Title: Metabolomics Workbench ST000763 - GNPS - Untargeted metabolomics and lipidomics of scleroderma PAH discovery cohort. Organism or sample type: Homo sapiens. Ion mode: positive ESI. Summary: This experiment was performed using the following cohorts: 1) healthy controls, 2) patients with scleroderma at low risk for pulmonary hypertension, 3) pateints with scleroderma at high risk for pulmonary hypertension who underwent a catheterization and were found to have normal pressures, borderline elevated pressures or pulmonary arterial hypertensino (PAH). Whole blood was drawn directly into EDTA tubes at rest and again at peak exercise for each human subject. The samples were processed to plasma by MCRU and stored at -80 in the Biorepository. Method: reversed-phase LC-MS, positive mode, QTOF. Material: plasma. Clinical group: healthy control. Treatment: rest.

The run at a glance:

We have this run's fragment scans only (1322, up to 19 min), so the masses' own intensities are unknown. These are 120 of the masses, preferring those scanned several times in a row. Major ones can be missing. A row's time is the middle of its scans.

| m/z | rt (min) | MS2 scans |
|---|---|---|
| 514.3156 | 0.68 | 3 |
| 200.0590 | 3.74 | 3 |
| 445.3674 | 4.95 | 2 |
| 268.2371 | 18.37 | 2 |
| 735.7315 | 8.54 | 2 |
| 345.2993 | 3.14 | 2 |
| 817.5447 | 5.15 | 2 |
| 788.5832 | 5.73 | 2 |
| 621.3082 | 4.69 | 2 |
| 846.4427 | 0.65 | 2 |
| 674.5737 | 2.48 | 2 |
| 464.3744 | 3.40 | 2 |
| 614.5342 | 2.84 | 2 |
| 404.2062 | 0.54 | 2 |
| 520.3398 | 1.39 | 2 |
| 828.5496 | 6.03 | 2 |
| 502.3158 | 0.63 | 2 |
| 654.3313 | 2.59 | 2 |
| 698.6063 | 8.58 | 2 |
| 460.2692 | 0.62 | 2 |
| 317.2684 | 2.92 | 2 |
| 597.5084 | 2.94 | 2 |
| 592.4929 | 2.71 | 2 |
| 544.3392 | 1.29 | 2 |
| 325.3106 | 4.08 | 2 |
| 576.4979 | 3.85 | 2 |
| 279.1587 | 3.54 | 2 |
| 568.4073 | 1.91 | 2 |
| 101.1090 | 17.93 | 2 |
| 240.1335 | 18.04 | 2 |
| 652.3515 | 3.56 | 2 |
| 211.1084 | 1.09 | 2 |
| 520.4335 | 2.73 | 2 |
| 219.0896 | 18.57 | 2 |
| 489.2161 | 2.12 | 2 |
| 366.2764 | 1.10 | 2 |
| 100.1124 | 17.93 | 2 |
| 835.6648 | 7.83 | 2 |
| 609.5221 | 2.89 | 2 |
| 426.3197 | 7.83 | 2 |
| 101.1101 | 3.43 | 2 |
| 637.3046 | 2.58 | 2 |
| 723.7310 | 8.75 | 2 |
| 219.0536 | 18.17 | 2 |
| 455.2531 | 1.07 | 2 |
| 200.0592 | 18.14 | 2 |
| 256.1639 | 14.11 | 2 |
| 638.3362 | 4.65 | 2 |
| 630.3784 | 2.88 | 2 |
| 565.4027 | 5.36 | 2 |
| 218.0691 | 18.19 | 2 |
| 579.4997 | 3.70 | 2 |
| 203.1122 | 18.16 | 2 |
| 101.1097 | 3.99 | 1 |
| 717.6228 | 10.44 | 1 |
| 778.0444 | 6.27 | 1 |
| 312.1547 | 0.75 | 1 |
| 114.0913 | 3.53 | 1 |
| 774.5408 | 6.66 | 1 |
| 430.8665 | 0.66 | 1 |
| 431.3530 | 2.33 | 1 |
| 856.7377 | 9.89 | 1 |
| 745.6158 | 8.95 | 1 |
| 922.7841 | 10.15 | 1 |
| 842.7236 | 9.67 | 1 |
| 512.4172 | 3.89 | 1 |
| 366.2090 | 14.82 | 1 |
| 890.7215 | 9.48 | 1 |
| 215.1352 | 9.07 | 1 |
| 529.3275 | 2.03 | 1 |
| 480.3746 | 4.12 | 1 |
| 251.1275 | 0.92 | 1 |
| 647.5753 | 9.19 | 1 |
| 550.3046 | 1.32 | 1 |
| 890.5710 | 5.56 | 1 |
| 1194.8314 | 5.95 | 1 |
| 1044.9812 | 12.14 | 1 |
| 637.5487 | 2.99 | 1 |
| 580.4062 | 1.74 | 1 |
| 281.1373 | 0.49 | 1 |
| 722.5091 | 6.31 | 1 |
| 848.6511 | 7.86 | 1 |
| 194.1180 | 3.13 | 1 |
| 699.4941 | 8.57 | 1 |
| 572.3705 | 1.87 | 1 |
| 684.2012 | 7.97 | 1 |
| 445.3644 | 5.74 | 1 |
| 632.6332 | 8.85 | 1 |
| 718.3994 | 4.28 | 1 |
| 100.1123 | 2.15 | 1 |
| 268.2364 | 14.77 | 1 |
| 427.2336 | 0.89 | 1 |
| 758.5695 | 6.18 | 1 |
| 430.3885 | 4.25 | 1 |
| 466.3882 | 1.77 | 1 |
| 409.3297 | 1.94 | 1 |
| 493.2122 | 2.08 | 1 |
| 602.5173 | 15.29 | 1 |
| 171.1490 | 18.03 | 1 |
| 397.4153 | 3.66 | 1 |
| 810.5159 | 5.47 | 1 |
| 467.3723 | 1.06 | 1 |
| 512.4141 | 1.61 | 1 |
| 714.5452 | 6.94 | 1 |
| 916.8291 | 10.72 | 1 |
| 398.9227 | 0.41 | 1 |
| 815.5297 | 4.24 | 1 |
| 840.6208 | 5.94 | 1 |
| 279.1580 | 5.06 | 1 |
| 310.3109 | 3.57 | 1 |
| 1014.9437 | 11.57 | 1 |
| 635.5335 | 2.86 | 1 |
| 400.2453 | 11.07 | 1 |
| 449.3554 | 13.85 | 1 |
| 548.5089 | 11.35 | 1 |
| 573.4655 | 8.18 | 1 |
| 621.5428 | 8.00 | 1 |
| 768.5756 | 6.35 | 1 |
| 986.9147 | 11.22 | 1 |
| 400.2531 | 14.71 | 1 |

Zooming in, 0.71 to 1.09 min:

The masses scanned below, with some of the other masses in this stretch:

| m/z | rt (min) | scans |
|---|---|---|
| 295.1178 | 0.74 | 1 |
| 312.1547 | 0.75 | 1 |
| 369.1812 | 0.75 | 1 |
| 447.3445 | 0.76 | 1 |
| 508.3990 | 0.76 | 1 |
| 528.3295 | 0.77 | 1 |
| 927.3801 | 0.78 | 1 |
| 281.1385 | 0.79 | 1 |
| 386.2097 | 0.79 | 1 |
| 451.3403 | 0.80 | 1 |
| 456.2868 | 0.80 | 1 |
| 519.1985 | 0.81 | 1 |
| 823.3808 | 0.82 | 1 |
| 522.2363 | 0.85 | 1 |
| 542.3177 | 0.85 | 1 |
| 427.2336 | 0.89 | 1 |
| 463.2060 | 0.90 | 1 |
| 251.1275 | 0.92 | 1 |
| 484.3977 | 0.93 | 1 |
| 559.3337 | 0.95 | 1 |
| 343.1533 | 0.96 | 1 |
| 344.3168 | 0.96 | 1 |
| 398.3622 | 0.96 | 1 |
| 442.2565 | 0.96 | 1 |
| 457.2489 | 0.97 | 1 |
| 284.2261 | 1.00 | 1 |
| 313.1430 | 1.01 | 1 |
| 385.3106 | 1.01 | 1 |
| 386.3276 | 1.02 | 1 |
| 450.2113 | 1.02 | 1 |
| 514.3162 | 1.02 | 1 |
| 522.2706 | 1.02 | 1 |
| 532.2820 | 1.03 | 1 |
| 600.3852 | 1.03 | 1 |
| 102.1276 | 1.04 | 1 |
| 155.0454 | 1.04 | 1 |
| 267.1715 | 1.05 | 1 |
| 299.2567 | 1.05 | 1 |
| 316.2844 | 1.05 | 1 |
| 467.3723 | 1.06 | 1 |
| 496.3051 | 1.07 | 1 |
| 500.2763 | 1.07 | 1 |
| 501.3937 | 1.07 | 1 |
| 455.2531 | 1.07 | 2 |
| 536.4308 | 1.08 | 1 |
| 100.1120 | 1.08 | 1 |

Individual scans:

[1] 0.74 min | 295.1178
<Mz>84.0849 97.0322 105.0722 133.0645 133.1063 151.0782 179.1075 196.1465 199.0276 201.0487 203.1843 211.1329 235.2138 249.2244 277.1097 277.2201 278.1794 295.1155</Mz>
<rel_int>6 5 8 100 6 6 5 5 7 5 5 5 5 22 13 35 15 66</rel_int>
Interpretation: Best ion formula, uncertain: C15H19O6+. A better scan would help confirm this.
Assigned peaks:
- 133.0645 C9H9O+
- 179.1075 C11H15O2+
- 211.1329 C12H19O3+ (C3O3 lost)
- 277.1097 C15H17O5+ (H2O lost)
- 295.1155 C15H19O6+ precursor

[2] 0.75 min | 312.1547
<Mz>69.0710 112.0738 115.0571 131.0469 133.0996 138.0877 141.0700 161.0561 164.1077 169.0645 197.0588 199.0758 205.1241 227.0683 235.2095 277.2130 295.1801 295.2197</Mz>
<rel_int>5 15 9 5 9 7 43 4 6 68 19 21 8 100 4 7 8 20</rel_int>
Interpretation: Small ions: 141.0700 C11H9+. Tentative formulas, best first: C14H22N3O5+, score 0.20.

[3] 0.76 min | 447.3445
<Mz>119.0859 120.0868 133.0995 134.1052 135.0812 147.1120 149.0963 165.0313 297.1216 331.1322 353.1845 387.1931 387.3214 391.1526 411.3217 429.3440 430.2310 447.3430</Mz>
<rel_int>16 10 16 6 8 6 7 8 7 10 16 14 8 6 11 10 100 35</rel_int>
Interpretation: Best ion formula, uncertain: C28H47O4+. A better scan would help confirm this.

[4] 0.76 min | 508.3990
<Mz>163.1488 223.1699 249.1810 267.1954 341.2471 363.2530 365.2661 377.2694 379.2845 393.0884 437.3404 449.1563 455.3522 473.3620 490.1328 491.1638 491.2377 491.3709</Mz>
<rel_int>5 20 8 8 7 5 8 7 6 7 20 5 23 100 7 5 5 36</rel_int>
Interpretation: Likely formula C30H50O5 ([M+NH4]+, ion C30H54NO5+).
Assigned peaks:
- 163.1488 C12H19+
- 223.1699 C14H23O2+
- 267.1954 C16H27O3+
- 363.2530 C22H35O4+
- 365.2661 C22H37O4+
- 377.2694 C23H37O4+
- 379.2845 C23H39O4+
- 437.3404 C30H45O2+
- 455.3522 C30H47O3+ (2 H2O + NH3 lost)
- 473.3620 C30H49O4+ (H2O + NH3 lost)
- 491.3709 C30H51O5+ (NH3 lost)

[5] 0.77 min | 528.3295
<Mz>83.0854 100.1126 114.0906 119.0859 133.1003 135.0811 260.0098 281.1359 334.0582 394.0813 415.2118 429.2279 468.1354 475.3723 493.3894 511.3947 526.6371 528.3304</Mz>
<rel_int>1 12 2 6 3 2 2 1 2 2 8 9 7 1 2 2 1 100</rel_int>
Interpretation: Small ions: 119.0859 C9H11+, 100.1126 C6H14N+, 83.0854 C6H11+. Tentative formulas, best first: C31H46NO6+, score 0.19.

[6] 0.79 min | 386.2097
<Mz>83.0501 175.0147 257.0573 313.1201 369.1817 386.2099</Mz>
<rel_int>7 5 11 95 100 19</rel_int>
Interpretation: Best ion formula, uncertain: C19H33NO5P+.
Assigned peaks:
- 83.0501 C5H7O+
- 175.0147 C6H8O4P+
- 257.0573 C11H14O5P+
- 313.1201 C15H22O5P+ (C4H11N lost)
- 369.1817 C19H30O5P+ (NH3 lost)
- 386.2099 C19H33NO5P+ precursor

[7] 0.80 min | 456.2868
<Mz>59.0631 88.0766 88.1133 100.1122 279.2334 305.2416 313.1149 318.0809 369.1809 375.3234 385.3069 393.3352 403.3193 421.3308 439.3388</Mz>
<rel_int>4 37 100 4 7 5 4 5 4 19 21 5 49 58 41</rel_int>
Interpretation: Small ions: 88.1133 C5H14N+, 88.0766 C4H10NO+.

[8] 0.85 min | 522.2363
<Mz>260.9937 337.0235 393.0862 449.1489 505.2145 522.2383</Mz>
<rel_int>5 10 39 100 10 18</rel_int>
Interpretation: Tentative formulas, best first: C23H40NO10S+, score 0.20.

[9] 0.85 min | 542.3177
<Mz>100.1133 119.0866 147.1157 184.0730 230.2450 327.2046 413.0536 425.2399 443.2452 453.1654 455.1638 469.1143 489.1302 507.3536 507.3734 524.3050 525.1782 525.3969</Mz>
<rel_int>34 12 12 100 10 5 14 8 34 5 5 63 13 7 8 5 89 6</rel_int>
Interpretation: Small ions: 119.0866 C9H11+, 100.1133 C6H14N+.

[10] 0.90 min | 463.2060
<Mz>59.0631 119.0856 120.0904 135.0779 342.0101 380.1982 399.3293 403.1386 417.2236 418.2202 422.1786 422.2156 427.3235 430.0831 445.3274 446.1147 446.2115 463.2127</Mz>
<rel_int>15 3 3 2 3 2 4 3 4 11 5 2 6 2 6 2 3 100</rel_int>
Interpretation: Small ions: 119.0856 C9H11+.

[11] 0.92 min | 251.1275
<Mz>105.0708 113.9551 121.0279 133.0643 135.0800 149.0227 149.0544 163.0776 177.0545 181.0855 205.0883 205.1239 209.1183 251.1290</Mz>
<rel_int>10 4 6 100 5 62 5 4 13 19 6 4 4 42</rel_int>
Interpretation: Best ion formula, uncertain: C14H19O4+.
Assigned peaks:
- 105.0708 C8H9+
- 121.0279 C7H5O2+
- 133.0643 C9H9O+
- 135.0800 C9H11O+
- 149.0227 C8H5O3+
- 177.0545 C10H9O3+ (C4H10O lost)
- 181.0855 C10H13O3+ (C4H6O lost)
- 205.1239 C13H17O2+ (CH2O2 lost)
- 209.1183 C12H17O3+ (C2H2O lost)
- 251.1290 C14H19O4+ precursor

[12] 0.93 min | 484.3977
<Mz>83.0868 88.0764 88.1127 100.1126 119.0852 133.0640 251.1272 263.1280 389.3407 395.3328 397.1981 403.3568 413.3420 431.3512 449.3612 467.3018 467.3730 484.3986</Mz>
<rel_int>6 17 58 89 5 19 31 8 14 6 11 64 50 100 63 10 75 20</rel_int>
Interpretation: Formula only (level 4): ion C28H54NO5+; adduct uncertain.
Assigned peaks:
- 83.0868 C6H11+
- 119.0852 C9H11+
- 133.0640 C9H9O+
- 251.1272 C14H19O4+
- 389.3407 C26H45O2+
- 395.3328 C28H43O+
- 403.3568 C27H47O2+
- 413.3420 C28H45O2+
- 431.3512 C28H47O3+ (2 H2O + NH3 lost)
- 449.3612 C28H49O4+ (H2O + NH3 lost)
- 467.3730 C28H51O5+ (NH3 lost)
- 484.3986 C28H54NO5+ precursor

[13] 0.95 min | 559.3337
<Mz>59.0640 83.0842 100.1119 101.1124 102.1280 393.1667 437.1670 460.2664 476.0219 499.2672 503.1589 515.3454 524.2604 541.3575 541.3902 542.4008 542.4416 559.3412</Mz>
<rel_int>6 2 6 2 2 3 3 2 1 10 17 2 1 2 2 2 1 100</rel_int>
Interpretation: Small ions: 102.1280 C6H16N+, 100.1119 C6H14N+.

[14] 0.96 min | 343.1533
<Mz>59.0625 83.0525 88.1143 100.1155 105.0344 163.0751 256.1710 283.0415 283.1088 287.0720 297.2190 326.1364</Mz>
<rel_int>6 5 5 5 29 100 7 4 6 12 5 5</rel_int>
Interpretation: Tentatively Di(propylene glycol) dibenzoate, CC(COCC(C)OC(=O)c1ccccc1)OC(=O)c1ccccc1 (C20H22O5, [M+H]+). Class: Benzene and substituted derivatives. A better scan would help confirm this.
Ranked candidates for C20H22O5 [M+H]+:
- Di(propylene glycol) dibenzoate, CC(COCC(C)OC(=O)c1ccccc1)OC(=O)c1ccccc1 64%
- 2-(2-benzoyloxypropoxy)propyl benzoate, CC(COC(=O)c1ccccc1)OCC(C)OC(=O)c1ccccc1 8%
- 3-(3-benzoyloxypropoxy)propyl benzoate, O=C(OCCCOCCCOC(=O)c1ccccc1)c1ccccc1 7%
- 2-(1-benzoyloxypropan-2-yloxy)propyl benzoate, CC(COC(=O)c1ccccc1)OC(C)COC(=O)c1ccccc1 7%
- other 14%
Assigned peaks:
- 105.0344 C7H5O+
- 163.0751 C10H11O2+

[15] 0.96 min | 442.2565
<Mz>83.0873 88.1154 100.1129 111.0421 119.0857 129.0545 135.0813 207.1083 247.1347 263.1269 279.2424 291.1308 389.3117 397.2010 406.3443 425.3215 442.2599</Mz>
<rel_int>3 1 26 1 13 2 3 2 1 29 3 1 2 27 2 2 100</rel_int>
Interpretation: Mass differences fit C2H7N to 397.2010. Small ions: 119.0857 C9H11+, 100.1129 C6H14N+.

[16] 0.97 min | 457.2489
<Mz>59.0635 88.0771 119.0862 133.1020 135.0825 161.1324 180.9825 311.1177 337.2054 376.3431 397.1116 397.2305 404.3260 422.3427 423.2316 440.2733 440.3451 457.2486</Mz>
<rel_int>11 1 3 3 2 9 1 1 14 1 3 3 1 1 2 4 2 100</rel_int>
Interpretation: Mass differences fit C2H4O2 to 397.2305. Small ions: 161.1324 C12H17+, 133.1020 C10H13+, 119.0862 C9H11+, 88.0771 C4H10NO+.

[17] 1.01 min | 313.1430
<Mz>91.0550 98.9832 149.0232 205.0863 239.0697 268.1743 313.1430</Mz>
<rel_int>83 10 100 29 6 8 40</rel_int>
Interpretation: Likely Benzyl butyl phthalate, CCCCOC(=O)c1ccccc1C(=O)OCc1ccccc1 or a close isomer (C19H20O4, [M+H]+).
Ranked candidates for C19H20O4 [M+H]+:
- Benzyl butyl phthalate, CCCCOC(=O)c1ccccc1C(=O)OCc1ccccc1 45%
- other 55%
Assigned peaks:
- 91.0550 C7H7+
- 149.0232 C8H5O3+
- 205.0863 C12H13O3+
- 239.0697 C15H11O3+ (C4H10O lost)
- 313.1430 C19H21O4+ precursor

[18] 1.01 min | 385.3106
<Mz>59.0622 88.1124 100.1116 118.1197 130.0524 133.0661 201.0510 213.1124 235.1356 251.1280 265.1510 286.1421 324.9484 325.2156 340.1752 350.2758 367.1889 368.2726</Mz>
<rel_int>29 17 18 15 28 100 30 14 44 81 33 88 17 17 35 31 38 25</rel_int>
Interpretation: Mass differences fit H2O + NH3 to 350.2758. Small ions: 100.1116 C6H14N+, 88.1124 C5H14N+.

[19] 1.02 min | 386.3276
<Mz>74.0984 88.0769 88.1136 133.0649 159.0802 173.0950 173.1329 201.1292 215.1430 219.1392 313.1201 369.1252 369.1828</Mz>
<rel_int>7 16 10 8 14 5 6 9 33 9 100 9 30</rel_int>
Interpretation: Small ions: 173.1329 C13H17+, 88.0769 C4H10NO+.

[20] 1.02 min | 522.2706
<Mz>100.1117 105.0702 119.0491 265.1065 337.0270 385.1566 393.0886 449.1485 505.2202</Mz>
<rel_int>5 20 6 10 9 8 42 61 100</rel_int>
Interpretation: Small ions: 105.0702 C8H9+, 100.1117 C6H14N+.

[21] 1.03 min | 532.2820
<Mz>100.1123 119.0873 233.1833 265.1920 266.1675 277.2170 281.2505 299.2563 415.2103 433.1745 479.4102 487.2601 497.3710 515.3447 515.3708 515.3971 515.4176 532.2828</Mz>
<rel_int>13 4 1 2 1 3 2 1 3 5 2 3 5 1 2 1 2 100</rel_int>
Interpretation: Mass differences fit CH3NO to 487.2601. Small ions: 100.1123 C6H14N+.

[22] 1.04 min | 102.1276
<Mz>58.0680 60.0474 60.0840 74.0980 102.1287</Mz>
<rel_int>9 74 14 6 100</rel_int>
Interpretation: Best ion formula, uncertain: C6H16N+.

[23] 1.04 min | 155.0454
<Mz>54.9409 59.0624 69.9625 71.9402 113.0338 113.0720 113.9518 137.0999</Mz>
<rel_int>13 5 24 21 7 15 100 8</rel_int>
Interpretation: Likely inorganic or metal-containing ion.

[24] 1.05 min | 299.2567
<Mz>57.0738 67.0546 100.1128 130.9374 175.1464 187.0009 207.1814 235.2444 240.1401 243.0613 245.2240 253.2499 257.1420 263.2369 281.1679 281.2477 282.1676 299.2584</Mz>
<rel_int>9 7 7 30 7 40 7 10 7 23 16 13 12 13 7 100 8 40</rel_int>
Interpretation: Composition C18H35O3+; not identified further. A better scan would help confirm this.

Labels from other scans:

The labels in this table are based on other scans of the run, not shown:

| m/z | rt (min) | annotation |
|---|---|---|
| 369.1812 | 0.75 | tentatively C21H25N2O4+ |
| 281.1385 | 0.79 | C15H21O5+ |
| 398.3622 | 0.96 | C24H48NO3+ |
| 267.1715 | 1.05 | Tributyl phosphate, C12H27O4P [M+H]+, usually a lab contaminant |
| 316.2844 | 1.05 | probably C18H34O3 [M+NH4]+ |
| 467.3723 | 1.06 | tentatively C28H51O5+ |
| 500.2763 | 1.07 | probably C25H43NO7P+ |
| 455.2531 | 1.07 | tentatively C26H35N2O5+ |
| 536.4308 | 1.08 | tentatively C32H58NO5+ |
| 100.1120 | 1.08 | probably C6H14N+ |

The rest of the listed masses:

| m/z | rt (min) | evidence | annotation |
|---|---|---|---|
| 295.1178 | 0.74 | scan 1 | tentatively C15H19O6+ |
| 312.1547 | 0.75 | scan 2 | unlabelled |
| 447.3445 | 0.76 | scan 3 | tentatively C28H47O4+ |
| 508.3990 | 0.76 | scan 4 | probably C30H50O5 [M+NH4]+ |
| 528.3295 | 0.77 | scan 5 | unlabelled |
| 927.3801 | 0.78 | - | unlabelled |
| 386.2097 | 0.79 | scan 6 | tentatively C19H33NO5P+ |
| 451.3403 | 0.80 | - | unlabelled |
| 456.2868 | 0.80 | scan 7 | unlabelled |
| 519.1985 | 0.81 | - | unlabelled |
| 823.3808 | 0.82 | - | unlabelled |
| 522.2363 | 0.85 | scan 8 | unlabelled |
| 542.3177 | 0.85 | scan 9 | unlabelled |
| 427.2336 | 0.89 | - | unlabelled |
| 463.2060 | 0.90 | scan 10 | unlabelled |
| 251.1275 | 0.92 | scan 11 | tentatively C14H19O4+ |
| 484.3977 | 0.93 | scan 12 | C28H54NO5+ |
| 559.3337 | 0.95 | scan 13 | unlabelled |
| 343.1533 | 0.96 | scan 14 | tentatively Di(propylene glycol) dibenzoate, C20H22O5 [M+H]+, usually a lab contaminant |
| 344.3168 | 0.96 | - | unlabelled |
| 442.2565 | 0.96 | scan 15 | unlabelled |
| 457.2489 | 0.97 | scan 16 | unlabelled |
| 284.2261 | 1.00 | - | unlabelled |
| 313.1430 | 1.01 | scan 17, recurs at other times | likely Benzyl butyl phthalate or an isomer, C19H20O4 [M+H]+, usually a lab contaminant (perhaps background, or a peak's tail) |
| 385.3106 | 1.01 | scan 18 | unlabelled |
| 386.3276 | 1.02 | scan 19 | unlabelled |
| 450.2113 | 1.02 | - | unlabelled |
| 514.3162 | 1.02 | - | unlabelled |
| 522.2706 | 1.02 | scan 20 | unlabelled |
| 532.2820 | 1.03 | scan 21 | unlabelled |
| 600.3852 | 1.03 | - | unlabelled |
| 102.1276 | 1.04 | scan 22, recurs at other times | tentatively C6H16N+ (perhaps background, or a peak's tail) |
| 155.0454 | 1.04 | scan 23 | probably an inorganic or metal-containing ion |
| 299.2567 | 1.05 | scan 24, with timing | probably [M+H]+ of the molecule that gives 316.2844 (C18H34O3) |
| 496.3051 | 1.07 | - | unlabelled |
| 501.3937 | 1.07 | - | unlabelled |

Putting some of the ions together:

- At 1.05 min, 2 masses probably come from one molecule, C18H34O3: 316.2844 [M+NH4]+ and 299.2567 [M+H]+.